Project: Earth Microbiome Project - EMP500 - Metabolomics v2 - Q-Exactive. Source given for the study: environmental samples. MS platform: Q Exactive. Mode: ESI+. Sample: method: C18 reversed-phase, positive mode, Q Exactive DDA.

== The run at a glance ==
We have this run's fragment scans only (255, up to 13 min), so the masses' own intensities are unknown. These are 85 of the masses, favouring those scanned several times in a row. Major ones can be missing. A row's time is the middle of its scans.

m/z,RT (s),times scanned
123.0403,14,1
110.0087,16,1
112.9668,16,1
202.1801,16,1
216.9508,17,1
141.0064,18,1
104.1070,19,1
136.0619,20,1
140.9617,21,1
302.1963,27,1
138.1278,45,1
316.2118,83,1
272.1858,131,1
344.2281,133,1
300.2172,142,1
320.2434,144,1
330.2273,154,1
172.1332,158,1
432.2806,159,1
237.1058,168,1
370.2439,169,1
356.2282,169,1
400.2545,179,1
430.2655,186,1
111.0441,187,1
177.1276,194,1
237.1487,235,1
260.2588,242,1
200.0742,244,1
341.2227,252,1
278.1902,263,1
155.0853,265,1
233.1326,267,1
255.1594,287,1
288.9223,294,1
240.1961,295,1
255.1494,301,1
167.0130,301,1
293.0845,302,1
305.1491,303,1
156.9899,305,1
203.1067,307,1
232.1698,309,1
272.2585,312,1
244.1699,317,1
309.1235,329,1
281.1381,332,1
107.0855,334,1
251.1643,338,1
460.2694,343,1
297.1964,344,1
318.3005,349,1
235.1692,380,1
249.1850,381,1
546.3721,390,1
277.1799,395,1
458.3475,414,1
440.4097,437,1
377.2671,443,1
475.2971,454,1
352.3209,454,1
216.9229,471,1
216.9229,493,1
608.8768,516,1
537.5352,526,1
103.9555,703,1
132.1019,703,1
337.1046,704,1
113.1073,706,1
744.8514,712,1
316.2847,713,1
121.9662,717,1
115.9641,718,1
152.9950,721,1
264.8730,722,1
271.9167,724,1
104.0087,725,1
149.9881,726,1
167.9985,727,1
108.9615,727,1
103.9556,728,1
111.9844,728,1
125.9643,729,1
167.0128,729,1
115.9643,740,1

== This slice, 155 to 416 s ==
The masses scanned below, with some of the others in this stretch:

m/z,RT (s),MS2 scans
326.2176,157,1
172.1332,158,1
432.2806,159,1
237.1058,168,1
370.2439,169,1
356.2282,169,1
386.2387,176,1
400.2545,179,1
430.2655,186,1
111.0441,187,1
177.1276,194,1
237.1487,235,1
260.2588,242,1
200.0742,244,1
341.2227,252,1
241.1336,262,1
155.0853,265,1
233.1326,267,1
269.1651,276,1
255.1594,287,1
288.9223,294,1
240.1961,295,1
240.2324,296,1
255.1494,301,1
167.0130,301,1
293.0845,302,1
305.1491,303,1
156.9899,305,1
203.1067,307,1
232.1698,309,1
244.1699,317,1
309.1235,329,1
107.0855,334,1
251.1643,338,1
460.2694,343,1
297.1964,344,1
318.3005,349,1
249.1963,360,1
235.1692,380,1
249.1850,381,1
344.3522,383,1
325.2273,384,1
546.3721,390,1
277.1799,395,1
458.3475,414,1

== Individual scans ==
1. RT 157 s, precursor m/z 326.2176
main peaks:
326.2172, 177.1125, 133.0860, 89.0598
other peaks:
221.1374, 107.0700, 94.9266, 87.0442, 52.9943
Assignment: Likely formula C14H28O7 ([M+NH4]+, ion C14H32NO7+).
Ranked candidates:
21-Crown-7, C1COCCOCCOCCOCCOCCOCCO1 as [M+NH4]+, p=45%
C=COCCOCCOCCOCCOCCOCCO as [M+NH4]+, p=12%
2-methyl-1,3,6,9,12,15,18-heptaoxacycloicosane, CC1OCCOCCOCCOCCOCCOCCO1 as [M+NH4]+, p=7%
NCCOCCOCCOCCOCCOCCOCCO as [M+H]+, p=3%
other, p=33%
Peak formulas, by exact mass:
89.0598 C4H9O2+
107.0700 C4H11O3+
133.0860 C6H13O3+
177.1125 C8H17O4+
326.2172 precursor

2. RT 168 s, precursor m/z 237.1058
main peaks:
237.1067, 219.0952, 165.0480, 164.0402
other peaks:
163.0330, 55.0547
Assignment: Likely formula C12H16N2OS ([M+H]+, ion C12H17N2OS+). Class: Benzimidazoles.
Ranked candidates for C12H16N2OS [M+H]+:
Cc1ccc2nc(SCC(C)(C)O)[nH]c2c1, p=21%
2-methyl-1-(1-methylbenzimidazol-2-yl)sulfanylpropan-2-ol, Cn1c(SCC(C)(C)O)nc2ccccc21, p=9%
other, p=70%
Peak formulas, by exact mass:
55.0547 C4H7+
163.0330 C8H7N2S+ (loss of C4H10O)
164.0402 C8H8N2S+•
165.0480 C8H9N2S+ (loss of C4H8O)
219.0952 C12H15N2S+ (loss of H2O)
237.1067 precursor

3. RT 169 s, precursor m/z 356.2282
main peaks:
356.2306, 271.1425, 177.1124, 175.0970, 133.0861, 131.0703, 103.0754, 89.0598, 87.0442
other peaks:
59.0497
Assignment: Likely formula C15H30O8 ([M+NH4]+, ion C15H34NO8+).
Ranked candidates for C15H30O8 [M+NH4]+:
COCCOCCOCCOCCOCCOCCC(=O)OC, p=40%
COCCOCCOCCOCCOCCOCCOCC=O, p=4%
other, p=56%
Peak formulas, by exact mass:
59.0497 C3H7O+
87.0442 C4H7O2+
89.0598 C4H9O2+
103.0754 C5H11O2+
131.0703 C6H11O3+
133.0861 C6H13O3+
175.0970 C8H15O4+
177.1124 C8H17O4+
356.2306 precursor

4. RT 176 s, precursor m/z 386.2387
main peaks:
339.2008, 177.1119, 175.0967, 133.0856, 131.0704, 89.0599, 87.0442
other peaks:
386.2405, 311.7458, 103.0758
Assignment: Likely formula C16H32O9 ([M+NH4]+, ion C16H36NO9+).
Ranked candidates for C16H32O9 [M+NH4]+:
CC(=O)OCCOCCOCCOCCOCCOCCOCCO (in silico), p=7%
COC(=O)CCOCCOCCOCCOCCOCCOCCO, p=3%
other, p=90%
Peak formulas, by exact mass:
87.0442 C4H7O2+
89.0599 C4H9O2+
103.0758 C5H11O2+
131.0704 C6H11O3+
133.0856 C6H13O3+
175.0967 C8H15O4+
177.1119 C8H17O4+
339.2008 C15H31O8+ (loss of CH5NO)
386.2405 precursor

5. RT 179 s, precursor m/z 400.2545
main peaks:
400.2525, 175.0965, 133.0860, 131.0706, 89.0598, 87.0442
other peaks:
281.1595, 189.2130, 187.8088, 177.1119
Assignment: Likely formula C17H34O9 ([M+NH4]+, ion C17H38NO9+).
Peak formulas, by exact mass:
87.0442 C4H7O2+
89.0598 C4H9O2+
131.0706 C6H11O3+
133.0860 C6H13O3+
175.0965 C8H15O4+
177.1119 C8H17O4+
281.1595 C12H25O7+
400.2525 precursor

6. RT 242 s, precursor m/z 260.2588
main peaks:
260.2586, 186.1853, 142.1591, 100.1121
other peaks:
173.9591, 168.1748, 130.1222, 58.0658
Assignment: Likely formula C15H33NO2 ([M+H]+, ion C15H34NO2+).
Ranked candidates for C15H33NO2 [M+H]+:
1-butoxy-3-(dibutylamino)propan-2-ol, CCCCOCC(O)CN(CCCC)CCCC, p=45%
other, p=55%
Peak formulas, by exact mass:
58.0658 C3H8N+
100.1121 C6H14N+
130.1222 C7H16NO+
142.1591 C9H20N+
186.1853 C11H24NO+ (loss of C4H10O)
260.2586 precursor

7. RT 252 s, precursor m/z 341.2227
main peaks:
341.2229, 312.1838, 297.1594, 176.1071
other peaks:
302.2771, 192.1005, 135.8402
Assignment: Likely formula C21H28N2O2 ([M+H]+, ion C21H29N2O2+). Class: Benzene and substituted derivatives.
Ranked candidates for C21H28N2O2 [M+H]+:
CCN(CC)c1ccc(C(=O)c2ccc(N(CC)CC)cc2O)cc1 (in silico), p=15%
CCN(CC)c1ccc(C2CC(=O)NC3=C2C(=O)CC(C)(C)C3)cc1, p=4%
other, p=81%
Peak formulas, by exact mass:
176.1071 C11H14NO+
297.1594 C18H21N2O2+ (loss of C3H8)
312.1838 C19H24N2O2+•
341.2229 precursor

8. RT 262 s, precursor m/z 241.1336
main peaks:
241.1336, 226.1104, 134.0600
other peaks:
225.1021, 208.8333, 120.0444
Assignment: Likely formula C15H16N2O ([M+H]+, ion C15H17N2O+). Class: Benzene and substituted derivatives.
Ranked candidates for C15H16N2O [M+H]+:
bis[4-(methylamino)phenyl]methanone, CNc1ccc(C(=O)c2ccc(NC)cc2)cc1, p=46%
1,3-Dimethyl-1,3-diphenylurea, CN(C(=O)N(C)c1ccccc1)c1ccccc1, p=4%
other, p=50%
Peak formulas, by exact mass:
134.0600 C8H8NO+
226.1104 C14H14N2O+•
241.1336 precursor

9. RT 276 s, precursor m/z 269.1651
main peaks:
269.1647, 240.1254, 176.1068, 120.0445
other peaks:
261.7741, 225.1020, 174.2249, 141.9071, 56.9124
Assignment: Likely formula C17H20N2O ([M+H]+, ion C17H21N2O+). Class: Benzene and substituted derivatives.
Ranked candidates for C17H20N2O [M+H]+:
CCN(CC)c1ccc(C(=O)c2ccc(N)cc2)cc1 (in silico), p=21%
other, p=79%
Peak formulas, by exact mass:
120.0445 C7H6NO+
176.1068 C11H14NO+ (loss of C6H7N)
225.1020 C14H13N2O+ (loss of C3H8)
240.1254 C15H16N2O+•
269.1647 precursor

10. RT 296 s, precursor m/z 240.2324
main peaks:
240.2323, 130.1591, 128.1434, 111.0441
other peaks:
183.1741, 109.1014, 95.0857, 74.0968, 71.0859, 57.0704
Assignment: The ion is C15H30NO+.
Peak formulas, by exact mass:
57.0704 C4H9+
95.0857 C7H11+
128.1434 C8H18N+
130.1591 C8H20N+
183.1741 C12H23O+ (loss of C3H7N)
240.2323 precursor

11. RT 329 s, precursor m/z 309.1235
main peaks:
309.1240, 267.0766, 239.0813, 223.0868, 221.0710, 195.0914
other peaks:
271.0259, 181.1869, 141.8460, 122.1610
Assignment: Likely formula C18H16N2O3 ([M+H]+, ion C18H17N2O3+).
Peak formulas, by exact mass:
195.0914 C13H11N2+
221.0710 C14H9N2O+ (loss of C4H8O2)
223.0868 C14H11N2O+ (loss of C4H6O2)
239.0813 C14H11N2O2+ (loss of C4H6O)
267.0766 C15H11N2O3+ (loss of C3H6)
309.1240 precursor

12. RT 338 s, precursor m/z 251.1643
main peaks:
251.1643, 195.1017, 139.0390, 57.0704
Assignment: [M+H]+, C15H22O3, CC(C)(C)c1cc(C(=O)O)cc(C(C)(C)C)c1O, 3,5-Di-Tert-Butyl-4-Hydroxybenzoic Acid [level 2]. (Benzenoids > Benzene and substituted derivatives).
Peak formulas, by exact mass:
57.0704 C4H9+
139.0390 C7H7O3+
195.1017 C11H15O3+ (loss of C4H8)
251.1643 precursor

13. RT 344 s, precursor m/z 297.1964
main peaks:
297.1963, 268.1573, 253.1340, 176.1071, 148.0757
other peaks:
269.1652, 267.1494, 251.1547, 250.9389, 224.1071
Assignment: Likely formula C19H24N2O ([M+H]+, ion C19H25N2O+).
Ranked candidates for C19H24N2O [M+H]+:
[4-(diethylamino)phenyl]-[4-(ethylamino)phenyl]methanone, CCNc1ccc(C(=O)c2ccc(N(CC)CC)cc2)cc1, p=39%
other, p=61%
Peak formulas, by exact mass:
148.0757 C9H10NO+
176.1071 C11H14NO+
224.1071 C15H14NO+ (loss of C4H11N)
253.1340 C16H17N2O+ (loss of C3H8)
267.1494 C17H19N2O+ (loss of C2H6)
268.1573 C17H20N2O+•
297.1963 precursor

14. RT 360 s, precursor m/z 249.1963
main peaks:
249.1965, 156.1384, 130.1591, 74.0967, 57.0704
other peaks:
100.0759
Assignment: Likely formula C15H24N2O ([M+H]+, ion C15H25N2O+).
Ranked candidates for C15H24N2O [M+H]+:
1,1-dibutyl-3-phenylurea, CCCCN(CCCC)C(=O)Nc1ccccc1, p=50%
CC(C)CN(CC(C)C)C(=O)Nc1ccccc1, p=20%
other, p=30%
Peak formulas, by exact mass:
57.0704 C4H9+
74.0967 C4H12N+
130.1591 C8H20N+
156.1384 C9H18NO+ (loss of C6H7N)
249.1965 precursor

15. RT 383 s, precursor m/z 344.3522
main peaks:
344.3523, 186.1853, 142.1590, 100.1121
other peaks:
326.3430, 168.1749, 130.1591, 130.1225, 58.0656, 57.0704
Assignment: Likely formula C21H45NO2 ([M+H]+, ion C21H46NO2+).
Ranked candidates for C21H45NO2 [M+H]+:
CCCCCCCCCCOCC(O)CN(CCCC)CCCC (in silico), p=11%
other, p=89%
Peak formulas, by exact mass:
57.0704 C4H9+
58.0656 C3H8N+
100.1121 C6H14N+
130.1225 C7H16NO+
130.1591 C8H20N+
142.1590 C9H20N+
168.1749 C11H22N+
186.1853 C11H24NO+
344.3523 precursor

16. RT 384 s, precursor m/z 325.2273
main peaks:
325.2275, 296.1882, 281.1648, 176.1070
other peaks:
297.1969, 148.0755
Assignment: The ion is C21H29N2O+. Class: Benzene and substituted derivatives.
Peak formulas, by exact mass:
148.0755 C9H10NO+
176.1070 C11H14NO+
281.1648 C18H21N2O+ (loss of C3H8)
296.1882 C19H24N2O+•
325.2275 precursor

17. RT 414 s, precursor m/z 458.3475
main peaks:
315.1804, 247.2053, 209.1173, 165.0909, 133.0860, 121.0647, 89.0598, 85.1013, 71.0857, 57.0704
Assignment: The ion is C25H48NO6+. Class: Benzene and substituted derivatives.
Peak formulas, by exact mass:
57.0704 C4H9+
71.0857 C5H11+
85.1013 C6H13+
121.0647 C8H9O+
165.0909 C10H13O2+
209.1173 C12H17O3+
247.2053 C17H27O+
315.1804 C16H27O6+

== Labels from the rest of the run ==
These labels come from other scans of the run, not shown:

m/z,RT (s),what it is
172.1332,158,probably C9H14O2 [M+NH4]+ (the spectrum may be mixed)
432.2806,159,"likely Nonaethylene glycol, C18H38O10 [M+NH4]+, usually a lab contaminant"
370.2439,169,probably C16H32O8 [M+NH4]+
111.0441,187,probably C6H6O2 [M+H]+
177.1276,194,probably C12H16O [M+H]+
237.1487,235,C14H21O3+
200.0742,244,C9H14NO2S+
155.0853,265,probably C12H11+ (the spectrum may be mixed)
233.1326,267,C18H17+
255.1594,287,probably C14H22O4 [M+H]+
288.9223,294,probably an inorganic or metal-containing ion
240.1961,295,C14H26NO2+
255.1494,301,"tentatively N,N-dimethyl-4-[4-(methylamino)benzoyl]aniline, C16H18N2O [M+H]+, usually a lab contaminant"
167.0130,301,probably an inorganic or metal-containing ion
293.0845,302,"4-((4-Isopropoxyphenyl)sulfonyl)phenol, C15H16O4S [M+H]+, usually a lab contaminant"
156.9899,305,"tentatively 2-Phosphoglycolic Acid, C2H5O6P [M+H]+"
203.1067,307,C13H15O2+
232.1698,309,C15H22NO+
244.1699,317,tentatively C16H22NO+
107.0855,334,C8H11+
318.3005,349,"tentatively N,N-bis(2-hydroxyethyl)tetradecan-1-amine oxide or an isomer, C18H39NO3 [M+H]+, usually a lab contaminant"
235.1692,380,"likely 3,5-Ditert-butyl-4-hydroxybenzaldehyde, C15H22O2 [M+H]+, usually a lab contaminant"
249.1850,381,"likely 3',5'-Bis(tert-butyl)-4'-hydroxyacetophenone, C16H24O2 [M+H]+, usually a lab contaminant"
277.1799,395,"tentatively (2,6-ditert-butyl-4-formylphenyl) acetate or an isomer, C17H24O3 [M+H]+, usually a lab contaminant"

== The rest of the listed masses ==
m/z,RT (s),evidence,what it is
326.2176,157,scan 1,probably C14H28O7 [M+NH4]+
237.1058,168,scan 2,probably C12H16N2OS [M+H]+
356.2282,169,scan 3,probably C15H30O8 [M+NH4]+
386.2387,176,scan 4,probably C16H32O9 [M+NH4]+
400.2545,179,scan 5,probably C17H34O9 [M+NH4]+
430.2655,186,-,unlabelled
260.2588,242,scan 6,probably C15H33NO2 [M+H]+
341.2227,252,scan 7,probably C21H28N2O2 [M+H]+
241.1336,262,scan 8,probably C15H16N2O [M+H]+
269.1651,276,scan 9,probably C17H20N2O [M+H]+
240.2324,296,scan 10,C15H30NO+
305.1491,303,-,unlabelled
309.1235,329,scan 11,probably C18H16N2O3 [M+H]+
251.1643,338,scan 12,"putatively 3,5-Di-Tert-Butyl-4-Hydroxybenzoic Acid, C15H22O3 [M+H]+, usually a lab contaminant"
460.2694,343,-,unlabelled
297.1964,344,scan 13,probably C19H24N2O [M+H]+
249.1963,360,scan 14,probably C15H24N2O [M+H]+
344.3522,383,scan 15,probably C21H45NO2 [M+H]+
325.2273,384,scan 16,C21H29N2O+
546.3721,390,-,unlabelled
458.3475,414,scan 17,C25H48NO6+